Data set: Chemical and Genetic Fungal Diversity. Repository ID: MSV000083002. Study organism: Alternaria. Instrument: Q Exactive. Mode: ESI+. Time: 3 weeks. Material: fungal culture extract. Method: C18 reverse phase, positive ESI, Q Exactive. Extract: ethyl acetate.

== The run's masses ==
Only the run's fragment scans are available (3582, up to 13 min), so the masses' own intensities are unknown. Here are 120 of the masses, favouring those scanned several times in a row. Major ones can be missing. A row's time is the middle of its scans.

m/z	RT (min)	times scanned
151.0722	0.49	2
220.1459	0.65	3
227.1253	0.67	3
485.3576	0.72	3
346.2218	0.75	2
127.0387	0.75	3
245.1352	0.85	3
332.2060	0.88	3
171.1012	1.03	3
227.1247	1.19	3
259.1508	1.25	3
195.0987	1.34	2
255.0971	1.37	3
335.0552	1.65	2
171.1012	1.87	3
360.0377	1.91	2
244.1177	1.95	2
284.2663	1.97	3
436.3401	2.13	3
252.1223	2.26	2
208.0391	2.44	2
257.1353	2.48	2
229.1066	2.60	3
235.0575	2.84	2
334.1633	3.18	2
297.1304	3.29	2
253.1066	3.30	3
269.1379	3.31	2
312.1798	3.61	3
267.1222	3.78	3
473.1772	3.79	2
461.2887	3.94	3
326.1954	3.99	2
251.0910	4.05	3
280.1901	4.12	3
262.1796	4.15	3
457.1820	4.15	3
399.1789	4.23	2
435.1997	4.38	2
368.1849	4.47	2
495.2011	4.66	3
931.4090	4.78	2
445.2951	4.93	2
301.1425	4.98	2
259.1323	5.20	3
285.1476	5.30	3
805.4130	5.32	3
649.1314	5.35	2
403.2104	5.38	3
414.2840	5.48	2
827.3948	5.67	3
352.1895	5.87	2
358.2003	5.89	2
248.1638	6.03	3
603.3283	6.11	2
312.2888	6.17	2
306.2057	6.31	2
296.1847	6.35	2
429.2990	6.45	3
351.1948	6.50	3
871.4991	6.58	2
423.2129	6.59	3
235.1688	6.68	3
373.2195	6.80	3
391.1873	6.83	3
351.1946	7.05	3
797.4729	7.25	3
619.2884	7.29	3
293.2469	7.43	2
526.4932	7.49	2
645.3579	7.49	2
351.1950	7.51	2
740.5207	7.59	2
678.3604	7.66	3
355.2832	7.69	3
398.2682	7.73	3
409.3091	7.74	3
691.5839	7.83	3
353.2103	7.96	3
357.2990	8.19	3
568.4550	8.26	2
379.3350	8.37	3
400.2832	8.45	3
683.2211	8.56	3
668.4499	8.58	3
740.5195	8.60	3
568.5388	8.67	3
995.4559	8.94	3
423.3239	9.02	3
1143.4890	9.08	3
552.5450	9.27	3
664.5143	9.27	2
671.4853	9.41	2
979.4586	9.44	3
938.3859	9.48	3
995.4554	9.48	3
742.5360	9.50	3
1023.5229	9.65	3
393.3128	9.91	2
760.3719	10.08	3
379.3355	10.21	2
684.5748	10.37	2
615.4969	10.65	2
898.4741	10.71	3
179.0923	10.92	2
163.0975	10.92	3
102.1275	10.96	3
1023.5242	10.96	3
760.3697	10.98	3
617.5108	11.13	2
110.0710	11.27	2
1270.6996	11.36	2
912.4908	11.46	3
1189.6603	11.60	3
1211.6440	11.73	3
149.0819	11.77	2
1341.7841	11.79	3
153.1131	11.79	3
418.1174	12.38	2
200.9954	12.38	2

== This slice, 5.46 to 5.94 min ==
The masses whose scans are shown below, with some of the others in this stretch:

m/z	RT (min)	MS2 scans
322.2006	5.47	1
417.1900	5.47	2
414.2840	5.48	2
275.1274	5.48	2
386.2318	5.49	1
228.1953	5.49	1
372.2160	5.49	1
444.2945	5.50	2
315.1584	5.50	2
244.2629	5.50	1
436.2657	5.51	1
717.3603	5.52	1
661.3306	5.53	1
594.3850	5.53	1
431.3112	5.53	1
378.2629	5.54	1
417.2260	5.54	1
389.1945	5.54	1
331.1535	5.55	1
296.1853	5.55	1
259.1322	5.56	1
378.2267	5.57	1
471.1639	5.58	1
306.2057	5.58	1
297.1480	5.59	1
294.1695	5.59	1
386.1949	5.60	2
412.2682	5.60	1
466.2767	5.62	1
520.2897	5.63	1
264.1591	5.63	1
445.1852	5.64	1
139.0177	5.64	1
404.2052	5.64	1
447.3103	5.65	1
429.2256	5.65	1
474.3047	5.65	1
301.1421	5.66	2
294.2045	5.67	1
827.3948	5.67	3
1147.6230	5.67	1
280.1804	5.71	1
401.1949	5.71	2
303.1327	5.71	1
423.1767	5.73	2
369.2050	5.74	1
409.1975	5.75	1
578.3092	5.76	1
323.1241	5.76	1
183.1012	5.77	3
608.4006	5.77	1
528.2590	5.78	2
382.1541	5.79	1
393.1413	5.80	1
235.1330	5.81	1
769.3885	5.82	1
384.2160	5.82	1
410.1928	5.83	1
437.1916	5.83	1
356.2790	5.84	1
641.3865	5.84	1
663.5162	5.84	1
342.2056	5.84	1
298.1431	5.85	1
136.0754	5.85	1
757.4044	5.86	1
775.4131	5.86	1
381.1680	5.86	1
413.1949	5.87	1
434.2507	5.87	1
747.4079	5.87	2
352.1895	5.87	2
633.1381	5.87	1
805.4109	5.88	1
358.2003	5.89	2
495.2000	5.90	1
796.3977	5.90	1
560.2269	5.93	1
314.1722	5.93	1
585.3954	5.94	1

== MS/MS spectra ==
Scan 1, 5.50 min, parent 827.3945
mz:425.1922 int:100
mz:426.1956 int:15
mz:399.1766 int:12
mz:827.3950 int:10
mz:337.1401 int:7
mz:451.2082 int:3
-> Tentative composition C46H60NaO12+. Confidence 0.84.
Annotated peaks:
  337.1401 = C19H22NaO4+
  399.1766 = C21H28NaO6+
  425.1922 = C23H30NaO6+
  827.3950 = C46H60NaO12+ precursor

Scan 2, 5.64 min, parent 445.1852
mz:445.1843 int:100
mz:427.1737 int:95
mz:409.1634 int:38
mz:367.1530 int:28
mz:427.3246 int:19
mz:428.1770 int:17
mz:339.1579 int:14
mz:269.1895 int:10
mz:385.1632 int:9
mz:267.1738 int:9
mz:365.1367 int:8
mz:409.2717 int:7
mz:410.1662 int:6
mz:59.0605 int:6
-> Tentative composition C24H29O8+. Confidence 0.80.
Annotated peaks:
  267.1738 = C19H23O+
  269.1895 = C19H25O+
  339.1579 = C21H23O4+
  365.1367 = C22H21O5+
  367.1530 = C22H23O5+ (loss of C2H6O3)
  385.1632 = C22H25O6+ (loss of C2H4O2)
  409.1634 = C24H25O6+ (loss of 2 H2O)
  427.1737 = C24H27O7+ (loss of H2O)
  445.1843 = C24H29O8+ precursor

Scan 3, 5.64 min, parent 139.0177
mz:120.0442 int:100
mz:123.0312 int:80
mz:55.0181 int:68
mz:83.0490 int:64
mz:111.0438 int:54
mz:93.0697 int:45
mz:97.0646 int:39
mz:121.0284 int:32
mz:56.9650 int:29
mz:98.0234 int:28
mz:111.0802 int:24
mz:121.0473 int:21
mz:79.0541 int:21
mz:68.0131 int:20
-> Probably not a sample metabolite as such: calcium adduct ion, CaC4H7N2O+. This scan alone may not settle the call. Confidence 0.77.

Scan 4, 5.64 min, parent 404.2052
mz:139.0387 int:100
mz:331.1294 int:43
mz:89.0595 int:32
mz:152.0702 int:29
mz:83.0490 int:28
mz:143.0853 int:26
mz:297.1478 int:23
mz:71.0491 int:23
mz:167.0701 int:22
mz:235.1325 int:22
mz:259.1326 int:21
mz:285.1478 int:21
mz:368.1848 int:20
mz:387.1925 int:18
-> C22H30NO6+; most likely C22H29NO6 as [M+H]+. No structure assigned. Confidence 0.84.
Annotated peaks:
  71.0491 = C4H7O+
  83.0490 = C5H7O+
  139.0387 = C7H7O3+
  143.0853 = C11H11+
  152.0702 = C8H10NO2+
  167.0701 = C9H11O3+
  235.1325 = C14H19O3+
  259.1326 = C16H19O3+
  285.1478 = C18H21O3+
  297.1478 = C19H21O3+
  368.1848 = C22H26NO4+ (loss of 2 H2O)

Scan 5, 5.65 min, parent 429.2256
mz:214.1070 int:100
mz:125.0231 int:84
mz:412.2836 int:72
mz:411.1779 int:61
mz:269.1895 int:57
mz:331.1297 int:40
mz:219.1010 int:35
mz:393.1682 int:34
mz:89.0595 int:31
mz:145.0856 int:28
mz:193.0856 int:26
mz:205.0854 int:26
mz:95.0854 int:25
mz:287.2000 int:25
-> Tentative composition C25H33O6+. Confidence 0.63.
Annotated peaks:
  95.0854 = C7H11+
  125.0231 = C6H5O3+
  145.0856 = C7H13O3+
  193.0856 = C11H13O3+
  205.0854 = C12H13O3+
  219.1010 = C13H15O3+
  269.1895 = C19H25O+
  287.2000 = C19H27O2+

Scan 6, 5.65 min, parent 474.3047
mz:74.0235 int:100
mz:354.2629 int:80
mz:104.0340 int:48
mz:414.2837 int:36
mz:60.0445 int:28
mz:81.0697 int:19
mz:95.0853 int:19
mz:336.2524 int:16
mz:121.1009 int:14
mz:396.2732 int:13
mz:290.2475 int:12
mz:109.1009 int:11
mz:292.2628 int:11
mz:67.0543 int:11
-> Ion formula C24H44NO8+; adduct and structure open. Confidence 0.99.
Annotated peaks:
  60.0445 = C2H6NO+
  67.0543 = C5H7+
  74.0235 = C2H4NO2+
  81.0697 = C6H9+
  95.0853 = C7H11+
  104.0340 = C3H6NO3+
  109.1009 = C8H13+
  121.1009 = C9H13+
  290.2475 = C19H32NO+
  292.2628 = C19H34NO+
  336.2524 = C20H34NO3+
  354.2629 = C20H36NO4+
  396.2732 = C22H38NO5+ (loss of C2H6O3)
  414.2837 = C22H40NO6+ (loss of C2H4O2)

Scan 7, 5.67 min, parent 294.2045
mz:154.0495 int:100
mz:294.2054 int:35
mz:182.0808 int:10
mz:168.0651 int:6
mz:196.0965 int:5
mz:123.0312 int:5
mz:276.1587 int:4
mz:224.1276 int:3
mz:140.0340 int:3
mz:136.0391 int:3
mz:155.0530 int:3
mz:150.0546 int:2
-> C17H28NO3+; most likely C17H27NO3 as [M+H]+. No structure assigned. Confidence 0.75.
Annotated peaks:
  154.0495 = C7H8NO3+
  168.0651 = C8H10NO3+
  182.0808 = C9H12NO3+
  196.0965 = C10H14NO3+ (loss of C7H14)
  294.2054 = C17H28NO3+ precursor

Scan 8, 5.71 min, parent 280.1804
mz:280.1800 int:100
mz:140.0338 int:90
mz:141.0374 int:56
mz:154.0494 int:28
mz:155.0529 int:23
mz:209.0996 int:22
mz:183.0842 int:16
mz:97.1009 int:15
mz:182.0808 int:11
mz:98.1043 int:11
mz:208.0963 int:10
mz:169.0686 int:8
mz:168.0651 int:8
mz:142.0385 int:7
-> Fragments with one fitting formula: 97.1009 C7H13+.

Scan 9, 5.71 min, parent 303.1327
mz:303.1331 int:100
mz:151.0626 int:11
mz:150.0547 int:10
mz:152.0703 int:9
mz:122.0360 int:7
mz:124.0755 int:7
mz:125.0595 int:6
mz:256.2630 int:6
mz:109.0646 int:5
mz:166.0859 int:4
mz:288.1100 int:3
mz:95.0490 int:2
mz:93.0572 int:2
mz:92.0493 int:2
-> Ion formula C16H19N2O4+; adduct and structure open. Confidence 0.99.
Annotated peaks:
  92.0493 = C6H6N+
  93.0572 = C6H7N+•
  95.0490 = C6H7O+
  109.0646 = C7H9O+
  122.0360 = C7H6O2+•
  124.0755 = C7H10NO+
  125.0595 = C7H9O2+
  150.0547 = C8H8NO2+
  151.0626 = C8H9NO2+•
  152.0703 = C8H10NO2+
  166.0859 = C9H12NO2+
  288.1100 = C15H16N2O4+•
  303.1331 = C16H19N2O4+ precursor

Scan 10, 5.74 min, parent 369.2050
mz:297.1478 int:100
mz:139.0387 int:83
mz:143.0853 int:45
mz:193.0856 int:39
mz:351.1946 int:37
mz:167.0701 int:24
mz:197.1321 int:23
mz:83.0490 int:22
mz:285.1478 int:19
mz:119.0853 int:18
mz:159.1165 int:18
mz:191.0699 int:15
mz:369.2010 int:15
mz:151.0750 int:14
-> Ion formula C23H29O4+; adduct and structure open. Confidence 1.00.
Annotated peaks:
  83.0490 = C5H7O+
  119.0853 = C9H11+
  139.0387 = C7H7O3+
  143.0853 = C11H11+
  151.0750 = C9H11O2+
  159.1165 = C12H15+
  167.0701 = C9H11O3+
  191.0699 = C11H11O3+
  193.0856 = C11H13O3+
  197.1321 = C15H17+
  285.1478 = C18H21O3+ (loss of C5H8O)
  297.1478 = C19H21O3+ (loss of C4H8O)
  351.1946 = C23H27O3+ (loss of H2O)
  369.2010 = C23H29O4+ precursor

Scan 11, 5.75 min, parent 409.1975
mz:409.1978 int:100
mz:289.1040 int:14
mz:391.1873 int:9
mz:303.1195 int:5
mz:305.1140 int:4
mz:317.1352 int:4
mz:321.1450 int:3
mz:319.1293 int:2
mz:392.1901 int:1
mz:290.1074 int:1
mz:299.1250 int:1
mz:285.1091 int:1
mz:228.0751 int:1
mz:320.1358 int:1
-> Tentative composition C23H30NaO5+. Confidence 0.51.
Annotated peaks:
  285.1091 = C15H18NaO4+
  289.1040 = C14H18NaO5+
  299.1250 = C16H20NaO4+
  303.1195 = C15H20NaO5+
  305.1140 = C18H18NaO3+
  317.1352 = C16H22NaO5+ (loss of C7H8)
  319.1293 = C19H20NaO3+ (loss of C4H10O2)
  321.1450 = C19H22NaO3+ (loss of C4H8O2)
  391.1873 = C23H28NaO4+ (loss of H2O)
  409.1978 = C23H30NaO5+ precursor

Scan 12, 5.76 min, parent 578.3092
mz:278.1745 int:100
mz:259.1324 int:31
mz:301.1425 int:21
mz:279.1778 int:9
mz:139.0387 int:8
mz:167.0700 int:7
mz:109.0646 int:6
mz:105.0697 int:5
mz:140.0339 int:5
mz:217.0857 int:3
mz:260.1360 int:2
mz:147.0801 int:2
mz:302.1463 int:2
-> Fragments with one fitting formula: 139.0387 C7H7O3+, 109.0646 C7H9O+.

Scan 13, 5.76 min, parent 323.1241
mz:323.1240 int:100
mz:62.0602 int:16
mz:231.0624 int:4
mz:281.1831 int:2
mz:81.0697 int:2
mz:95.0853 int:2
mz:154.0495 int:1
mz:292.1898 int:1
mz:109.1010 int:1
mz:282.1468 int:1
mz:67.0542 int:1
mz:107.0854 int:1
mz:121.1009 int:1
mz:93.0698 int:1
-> Ion formula C18H20NaO4+; adduct and structure open. Another ion of the same compound would help confirm this.

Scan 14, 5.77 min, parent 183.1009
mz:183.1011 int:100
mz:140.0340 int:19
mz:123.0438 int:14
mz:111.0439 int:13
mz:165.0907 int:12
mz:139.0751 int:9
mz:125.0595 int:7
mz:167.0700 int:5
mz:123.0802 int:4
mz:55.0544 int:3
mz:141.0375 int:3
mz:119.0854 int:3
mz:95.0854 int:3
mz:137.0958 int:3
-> C10H15O3+; most likely C10H14O3 as [M+H]+. No structure assigned. Confidence 0.78.
Annotated peaks:
  55.0544 = C4H7+
  95.0854 = C7H11+ (loss of C3H4O3)
  111.0439 = C6H7O2+ (loss of C4H8O)
  119.0854 = C9H11+ (loss of CH2O2 + H2O)
  123.0438 = C7H7O2+ (loss of C3H8O)
  123.0802 = C8H11O+ (loss of C2H4O2)
  125.0595 = C7H9O2+ (loss of C3H6O)
  137.0958 = C9H13O+ (loss of CH2O2)
  139.0751 = C8H11O2+ (loss of C2H4O)
  165.0907 = C10H13O2+ (loss of H2O)
  167.0700 = C9H11O3+ (loss of CH4)
  183.1011 = C10H15O3+ precursor

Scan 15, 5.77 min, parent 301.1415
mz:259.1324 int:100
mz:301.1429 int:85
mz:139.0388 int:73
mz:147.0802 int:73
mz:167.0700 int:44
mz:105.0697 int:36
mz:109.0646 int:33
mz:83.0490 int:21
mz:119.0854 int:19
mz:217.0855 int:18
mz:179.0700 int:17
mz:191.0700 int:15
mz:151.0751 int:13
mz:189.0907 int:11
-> C18H21O4+; most likely C18H20O4 as [M+H]+. No structure assigned. Confidence 0.75.
Annotated peaks:
  83.0490 = C5H7O+
  105.0697 = C8H9+
  109.0646 = C7H9O+
  119.0854 = C9H11+
  139.0388 = C7H7O3+
  147.0802 = C10H11O+
  151.0751 = C9H11O2+
  167.0700 = C9H11O3+
  179.0700 = C10H11O3+
  189.0907 = C12H13O2+
  191.0700 = C11H11O3+
  217.0855 = C13H13O3+ (loss of C5H8O)
  259.1324 = C16H19O3+ (loss of C2H2O)
  301.1429 = C18H21O4+ precursor

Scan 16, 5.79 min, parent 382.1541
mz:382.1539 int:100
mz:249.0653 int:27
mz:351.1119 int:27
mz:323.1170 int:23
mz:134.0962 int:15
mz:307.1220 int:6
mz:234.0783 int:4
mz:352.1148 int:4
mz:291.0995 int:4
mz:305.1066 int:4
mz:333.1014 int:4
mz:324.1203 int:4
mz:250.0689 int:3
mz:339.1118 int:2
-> Tentative: Benzomalvin-A (C24H19N3O2, [M+H]+), CN1C(=O)c2ccccc2-n2c(nc3ccccc3c2=O)C1Cc1ccccc1, or a close isomer. Class: Organoheterocyclic compounds / Pyrimidodiazepines.
Annotated peaks:
  134.0962 = C9H12N+
  234.0783 = C15H10N2O+•
  249.0653 = C15H9N2O2+
  291.0995 = C17H13N3O2+•
  305.1066 = C22H13N2+ (loss of C2H7NO2)
  307.1220 = C22H15N2+ (loss of C2H5NO2)
  323.1170 = C22H15N2O+ (loss of C2H5NO)
  333.1014 = C23H13N2O+
  351.1119 = C23H15N2O2+ (loss of CH5N)
  382.1539 = C24H20N3O2+ precursor

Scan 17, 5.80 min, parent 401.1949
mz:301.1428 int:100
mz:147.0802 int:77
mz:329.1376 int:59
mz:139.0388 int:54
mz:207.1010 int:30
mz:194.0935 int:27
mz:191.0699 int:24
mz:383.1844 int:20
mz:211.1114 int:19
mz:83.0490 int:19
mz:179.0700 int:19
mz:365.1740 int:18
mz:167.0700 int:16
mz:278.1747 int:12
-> Ion formula C23H29O6+; adduct and structure open. Confidence 1.00.
Annotated peaks:
  83.0490 = C5H7O+
  139.0388 = C7H7O3+
  147.0802 = C10H11O+
  167.0700 = C9H11O3+
  179.0700 = C10H11O3+
  191.0699 = C11H11O3+
  194.0935 = C11H14O3+•
  207.1010 = C12H15O3+
  211.1114 = C15H15O+
  301.1428 = C18H21O4+
  329.1376 = C19H21O5+ (loss of C4H8O)
  365.1740 = C23H25O4+ (loss of 2 H2O)
  383.1844 = C23H27O5+ (loss of H2O)

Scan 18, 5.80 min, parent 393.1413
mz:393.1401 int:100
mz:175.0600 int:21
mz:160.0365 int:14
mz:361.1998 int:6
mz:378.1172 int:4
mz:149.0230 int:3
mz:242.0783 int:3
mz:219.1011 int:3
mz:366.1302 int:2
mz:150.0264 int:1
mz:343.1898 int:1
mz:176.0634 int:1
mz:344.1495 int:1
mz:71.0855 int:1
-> Tentative composition C20H22N2NaO5+. Confidence 0.68.
Annotated peaks:
  71.0855 = C5H11+
  149.0230 = C8H5O3+
  160.0365 = C7H7NNaO2+
  175.0600 = C7H11O5+
  219.1011 = C13H15O3+
  242.0783 = C12H13NNaO3+
  344.1495 = C19H22NO5+ (loss of CNNa)
  366.1302 = C19H21NNaO5+ (loss of HCN)
  378.1172 = C19H19N2NaO5+•
  393.1401 = C20H22N2NaO5+ precursor

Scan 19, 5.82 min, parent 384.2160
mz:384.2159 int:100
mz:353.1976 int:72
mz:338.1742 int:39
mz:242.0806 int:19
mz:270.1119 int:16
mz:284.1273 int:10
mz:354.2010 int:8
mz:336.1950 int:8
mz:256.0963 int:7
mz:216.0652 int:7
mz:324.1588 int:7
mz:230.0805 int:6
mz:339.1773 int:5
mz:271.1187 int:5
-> C23H30NO4+; most likely C23H29NO4 as [M+H]+. No structure assigned. Confidence 0.98.
Annotated peaks:
  216.0652 = C12H10NO3+
  230.0805 = C13H12NO3+
  242.0806 = C14H12NO3+
  256.0963 = C15H14NO3+
  270.1119 = C16H16NO3+
  284.1273 = C17H18NO3+
  324.1588 = C20H22NO3+ (loss of C3H8O)
  336.1950 = C22H26NO2+ (loss of CH4O2)
  338.1742 = C21H24NO3+ (loss of C2H6O)
  353.1976 = C22H27NO3+•
  384.2159 = C23H30NO4+ precursor

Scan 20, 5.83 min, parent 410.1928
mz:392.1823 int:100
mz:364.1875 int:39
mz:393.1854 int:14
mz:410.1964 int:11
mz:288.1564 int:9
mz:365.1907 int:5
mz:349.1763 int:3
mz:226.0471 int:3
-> C22H29NNaO5+; most likely C22H29NO5 as [M+Na]+. No structure assigned. Another ion of the same compound would help confirm this. Confidence 0.88.
Annotated peaks:
  288.1564 = C15H23NNaO3+
  364.1875 = C21H27NNaO3+ (loss of CH2O2)
  392.1823 = C22H27NNaO4+ (loss of H2O)
  410.1964 = C22H29NNaO5+ precursor

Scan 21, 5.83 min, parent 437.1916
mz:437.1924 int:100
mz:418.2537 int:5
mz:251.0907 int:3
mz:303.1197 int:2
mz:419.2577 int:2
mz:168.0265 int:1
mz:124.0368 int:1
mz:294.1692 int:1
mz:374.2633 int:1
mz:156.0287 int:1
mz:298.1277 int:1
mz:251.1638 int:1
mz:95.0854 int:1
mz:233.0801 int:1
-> Tentative composition C24H30NaO6+. This scan alone may not settle the call.

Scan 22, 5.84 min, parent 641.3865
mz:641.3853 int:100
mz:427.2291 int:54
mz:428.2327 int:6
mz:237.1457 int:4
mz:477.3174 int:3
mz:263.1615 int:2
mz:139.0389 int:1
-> Tentative composition C33H54N4NaO7+. Another ion of the same compound would help confirm this. Confidence 0.50.
Annotated peaks:
  237.1457 = C12H22NaO3+
  263.1615 = C14H24NaO3+
  427.2291 = C21H32N4NaO4+
  641.3853 = C33H54N4NaO7+ precursor

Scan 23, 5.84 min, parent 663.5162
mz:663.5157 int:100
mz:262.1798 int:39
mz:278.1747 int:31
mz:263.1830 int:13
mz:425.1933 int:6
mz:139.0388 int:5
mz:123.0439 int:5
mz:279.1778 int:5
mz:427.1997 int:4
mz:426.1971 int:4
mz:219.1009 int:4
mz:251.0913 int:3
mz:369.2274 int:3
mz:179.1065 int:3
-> Fragments with one fitting formula: 139.0388 C7H7O3+, 123.0439 C7H7O2+.

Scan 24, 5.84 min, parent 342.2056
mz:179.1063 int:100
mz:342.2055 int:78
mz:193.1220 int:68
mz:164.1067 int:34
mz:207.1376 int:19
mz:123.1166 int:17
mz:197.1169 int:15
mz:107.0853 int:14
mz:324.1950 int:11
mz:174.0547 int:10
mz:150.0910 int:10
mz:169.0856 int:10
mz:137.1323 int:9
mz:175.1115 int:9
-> Ion formula C21H28NO3+; adduct and structure open. Confidence 0.98.
Annotated peaks:
  107.0853 = C8H11+
  123.1166 = C9H15+
  137.1323 = C10H17+
  150.0910 = C9H12NO+
  164.1067 = C10H14NO+
  169.0856 = C9H13O3+
  174.0547 = C10H8NO2+
  175.1115 = C12H15O+
  179.1063 = C11H15O2+
  193.1220 = C12H17O2+
  197.1169 = C11H17O3+
  207.1376 = C13H19O2+
  324.1950 = C21H26NO2+ (loss of H2O)
  342.2055 = C21H28NO3+ precursor

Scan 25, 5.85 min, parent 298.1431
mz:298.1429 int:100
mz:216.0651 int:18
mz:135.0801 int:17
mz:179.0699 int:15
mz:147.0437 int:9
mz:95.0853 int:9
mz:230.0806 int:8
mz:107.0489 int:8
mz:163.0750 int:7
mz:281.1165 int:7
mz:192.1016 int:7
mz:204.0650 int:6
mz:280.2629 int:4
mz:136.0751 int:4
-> Ion formula C18H20NO3+; adduct and structure open. Possibly formed in the source. Confidence 0.99.
Annotated peaks:
  95.0853 = C7H11+
  107.0489 = C7H7O+
  135.0801 = C9H11O+
  136.0751 = C8H10NO+
  147.0437 = C9H7O2+
  163.0750 = C10H11O2+
  179.0699 = C10H11O3+
  192.1016 = C11H14NO2+
  204.0650 = C11H10NO3+ (loss of C7H10)
  216.0651 = C12H10NO3+ (loss of C6H10)
  230.0806 = C13H12NO3+ (loss of C5H8)
  281.1165 = C18H17O3+ (loss of NH3)
  298.1429 = C18H20NO3+ precursor

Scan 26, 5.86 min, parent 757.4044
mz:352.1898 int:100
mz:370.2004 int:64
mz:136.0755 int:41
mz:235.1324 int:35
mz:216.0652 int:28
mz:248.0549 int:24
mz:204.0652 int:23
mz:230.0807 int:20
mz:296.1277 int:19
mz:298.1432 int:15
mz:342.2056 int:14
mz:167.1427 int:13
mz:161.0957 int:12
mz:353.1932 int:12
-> Candidate ion formulas, none certain: C44H57N2O9+ 0.16. Fragments with one fitting formula: 167.1427 C11H19O+, 136.0755 C8H10NO+. Commonly read as 136.0755 (tyrosine immonium), though other structures fit.

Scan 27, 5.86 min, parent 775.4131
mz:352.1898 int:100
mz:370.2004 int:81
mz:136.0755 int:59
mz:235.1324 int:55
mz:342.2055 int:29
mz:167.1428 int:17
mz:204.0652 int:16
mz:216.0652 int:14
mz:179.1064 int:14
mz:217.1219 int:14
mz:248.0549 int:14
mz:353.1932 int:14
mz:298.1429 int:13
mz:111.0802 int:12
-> Tentative composition C44H59N2O10+. Another ion of the same compound would help confirm this. Confidence 0.61.
Annotated peaks:
  111.0802 = C7H11O+
  136.0755 = C8H10NO+
  167.1428 = C11H19O+
  179.1064 = C11H15O2+
  204.0652 = C11H10NO3+
  216.0652 = C12H10NO3+
  217.1219 = C14H17O2+
  235.1324 = C14H19O3+
  248.0549 = C12H10NO5+
  298.1429 = C18H20NO3+
  342.2055 = C21H28NO3+
  352.1898 = C22H26NO3+
  370.2004 = C22H28NO4+

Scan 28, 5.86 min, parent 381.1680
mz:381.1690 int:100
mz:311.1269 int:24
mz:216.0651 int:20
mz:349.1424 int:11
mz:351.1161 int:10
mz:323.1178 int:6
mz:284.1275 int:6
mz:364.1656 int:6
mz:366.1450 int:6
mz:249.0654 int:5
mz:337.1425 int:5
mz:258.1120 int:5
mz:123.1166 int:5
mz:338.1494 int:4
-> Candidate ion formulas, none certain: C15H29N2O7S+ 0.72. If right, neutral C15H28N2O7S, [M+H]+. If C15H29N2O7S+: assigned ions: 349.1424 C14H25N2O6S+, 337.1425 C13H25N2O6S+, 311.1269 C11H23N2O6S+, 216.0651 C12H10NO3+, 123.1166 C9H15+. Losses from the precursor: CH4O to 349.1424.

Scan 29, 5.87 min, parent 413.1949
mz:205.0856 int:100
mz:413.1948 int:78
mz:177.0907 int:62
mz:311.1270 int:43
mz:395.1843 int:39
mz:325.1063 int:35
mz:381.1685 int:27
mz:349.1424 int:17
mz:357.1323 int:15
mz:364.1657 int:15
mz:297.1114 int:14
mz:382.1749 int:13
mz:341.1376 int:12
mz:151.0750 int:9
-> Ion formula C24H29O6+; adduct and structure open. Confidence 0.98.
Annotated peaks:
  151.0750 = C9H11O2+
  177.0907 = C11H13O2+
  205.0856 = C12H13O3+
  297.1114 = C18H17O4+
  311.1270 = C19H19O4+
  325.1063 = C19H17O5+ (loss of C5H12O)
  341.1376 = C20H21O5+ (loss of C4H8O)
  349.1424 = C22H21O4+
  357.1323 = C20H21O6+ (loss of C4H8)
  364.1657 = C23H24O4+•
  381.1685 = C23H25O5+ (loss of CH4O)
  395.1843 = C24H27O5+ (loss of H2O)
  413.1948 = C24H29O6+ precursor

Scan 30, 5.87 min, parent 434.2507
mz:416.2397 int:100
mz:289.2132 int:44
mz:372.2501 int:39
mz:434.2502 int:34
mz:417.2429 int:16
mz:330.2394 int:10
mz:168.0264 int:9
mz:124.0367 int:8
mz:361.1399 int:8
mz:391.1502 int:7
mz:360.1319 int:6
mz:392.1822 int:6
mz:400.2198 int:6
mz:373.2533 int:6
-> [M+Na]+ of C22H37NO6; best candidate, uncertain: CCCCCCC(=O)CCCCCCC=CC(O)C1OC(=O)C(NC(C)=O)C1O. Confidence 0.53.
Possible structures for C22H37NO6 [M+Na]+ (probability):
  CCCCCCC(=O)CCCCCCC=CC(O)C1OC(=O)C(NC(C)=O)C1O 0.53
  something else 0.47
Annotated peaks:
  124.0367 = C4H7NNaO2+
  168.0264 = C5H7NNaO4+
  289.2132 = C17H30NaO2+
  330.2394 = C19H33NNaO2+
  372.2501 = C21H35NNaO3+ (loss of CH2O3)
  416.2397 = C22H35NNaO5+ (loss of H2O)
  434.2502 = C22H37NNaO6+ precursor

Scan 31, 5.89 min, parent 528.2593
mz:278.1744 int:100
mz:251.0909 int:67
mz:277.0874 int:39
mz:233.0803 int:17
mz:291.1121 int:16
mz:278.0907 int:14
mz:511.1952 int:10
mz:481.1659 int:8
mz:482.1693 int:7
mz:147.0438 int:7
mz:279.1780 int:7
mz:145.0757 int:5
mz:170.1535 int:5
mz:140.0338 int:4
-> Fragments with one fitting formula: 170.1535 C10H20NO+, 145.0757 C9H9N2+.

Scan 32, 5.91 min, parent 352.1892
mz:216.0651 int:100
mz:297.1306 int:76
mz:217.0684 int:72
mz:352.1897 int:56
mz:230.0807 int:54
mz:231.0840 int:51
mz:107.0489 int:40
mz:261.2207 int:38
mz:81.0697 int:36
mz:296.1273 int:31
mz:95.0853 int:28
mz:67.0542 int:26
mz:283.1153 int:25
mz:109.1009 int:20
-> Tentative composition C22H26NO3+. Confidence 0.58.
Annotated peaks:
  67.0542 = C5H7+
  81.0697 = C6H9+
  95.0853 = C7H11+
  107.0489 = C7H7O+
  109.1009 = C8H13+
  216.0651 = C12H10NO3+
  230.0807 = C13H12NO3+
  296.1273 = C18H18NO3+ (loss of C4H8)
  352.1897 = C22H26NO3+ precursor

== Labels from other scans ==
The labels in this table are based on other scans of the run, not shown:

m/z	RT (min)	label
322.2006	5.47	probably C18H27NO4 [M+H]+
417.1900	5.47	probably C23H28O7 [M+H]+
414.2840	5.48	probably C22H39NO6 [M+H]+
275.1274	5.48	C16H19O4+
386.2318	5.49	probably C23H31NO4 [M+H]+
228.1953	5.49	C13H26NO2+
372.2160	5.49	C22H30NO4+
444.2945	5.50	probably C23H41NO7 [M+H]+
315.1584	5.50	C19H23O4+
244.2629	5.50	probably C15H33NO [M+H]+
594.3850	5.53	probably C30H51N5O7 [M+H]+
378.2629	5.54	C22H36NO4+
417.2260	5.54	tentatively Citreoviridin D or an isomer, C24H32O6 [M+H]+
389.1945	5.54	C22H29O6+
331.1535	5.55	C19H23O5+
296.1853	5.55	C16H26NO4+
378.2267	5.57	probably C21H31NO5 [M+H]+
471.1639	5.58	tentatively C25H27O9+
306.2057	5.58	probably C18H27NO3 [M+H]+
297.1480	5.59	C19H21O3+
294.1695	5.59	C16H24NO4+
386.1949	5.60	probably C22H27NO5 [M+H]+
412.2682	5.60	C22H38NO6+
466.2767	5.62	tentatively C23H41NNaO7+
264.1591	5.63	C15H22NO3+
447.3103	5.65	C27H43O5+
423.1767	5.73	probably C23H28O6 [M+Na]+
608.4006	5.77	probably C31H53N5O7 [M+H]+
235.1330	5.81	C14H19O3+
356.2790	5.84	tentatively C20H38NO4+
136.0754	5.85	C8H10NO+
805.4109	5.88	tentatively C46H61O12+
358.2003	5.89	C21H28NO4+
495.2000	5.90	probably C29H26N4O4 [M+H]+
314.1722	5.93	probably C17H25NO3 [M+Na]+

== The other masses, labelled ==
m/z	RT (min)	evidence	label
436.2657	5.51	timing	probably [M+Na]+ of the molecule that gives 414.2840 (C22H39NO6)
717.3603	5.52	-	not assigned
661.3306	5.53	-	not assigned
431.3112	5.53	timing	probably [M+NH4]+ of the molecule that gives 414.2840 (C22H39NO6)
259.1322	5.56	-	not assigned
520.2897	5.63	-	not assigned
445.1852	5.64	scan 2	tentatively C24H29O8+
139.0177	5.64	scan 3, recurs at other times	probably a calcium adduct ion (perhaps background, or a peak's tail)
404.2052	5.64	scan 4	probably C22H29NO6 [M+H]+
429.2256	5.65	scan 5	tentatively C25H33O6+
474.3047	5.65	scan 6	C24H44NO8+
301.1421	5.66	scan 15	probably C18H20O4 [M+H]+
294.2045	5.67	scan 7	probably C17H27NO3 [M+H]+
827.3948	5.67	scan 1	tentatively C46H60NaO12+
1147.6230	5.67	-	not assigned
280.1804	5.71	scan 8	not assigned
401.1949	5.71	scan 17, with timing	probably [M+H]+ of the molecule that gives 423.1767 (C23H28O6)
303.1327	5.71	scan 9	C16H19N2O4+
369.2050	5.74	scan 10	C23H29O4+
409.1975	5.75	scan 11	tentatively C23H30NaO5+
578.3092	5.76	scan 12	not assigned
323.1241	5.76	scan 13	probably C18H20NaO4+
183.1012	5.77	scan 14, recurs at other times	probably C10H14O3 [M+H]+ (perhaps background, or a peak's tail)
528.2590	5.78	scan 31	not assigned
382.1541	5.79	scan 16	tentatively Benzomalvin-A or an isomer, C24H19N3O2 [M+H]+
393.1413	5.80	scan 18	tentatively C20H22N2NaO5+
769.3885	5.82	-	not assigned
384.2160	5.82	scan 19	probably C23H29NO4 [M+H]+
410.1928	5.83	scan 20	probably C22H29NO5 [M+Na]+
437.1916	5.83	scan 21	tentatively C24H30NaO6+
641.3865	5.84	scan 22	tentatively C33H54N4NaO7+
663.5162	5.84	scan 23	not assigned
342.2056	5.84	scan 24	C21H28NO3+
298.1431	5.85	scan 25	C18H20NO3+
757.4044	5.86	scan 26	not assigned
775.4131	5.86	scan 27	tentatively C44H59N2O10+
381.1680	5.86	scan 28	not assigned
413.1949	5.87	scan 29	C24H29O6+
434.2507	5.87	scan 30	tentatively CCCCCCC(=O)CCCCCCC=CC(O)C1OC(=O)C(NC(C)=O)C1O, C22H37NO6 [M+Na]+
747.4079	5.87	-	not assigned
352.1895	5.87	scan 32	tentatively C22H26NO3+
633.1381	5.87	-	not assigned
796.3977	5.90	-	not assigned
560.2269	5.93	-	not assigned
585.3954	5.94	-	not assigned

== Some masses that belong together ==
- At 5.48 min, 3 masses probably come from one molecule, C22H39NO6: 414.2840 [M+H]+, 436.2657 [M+Na]+ and 431.3112 [M+NH4]+.
- At 5.73 min, 2 masses probably come from one molecule, C23H28O6: 423.1767 [M+Na]+ and 401.1949 [M+H]+.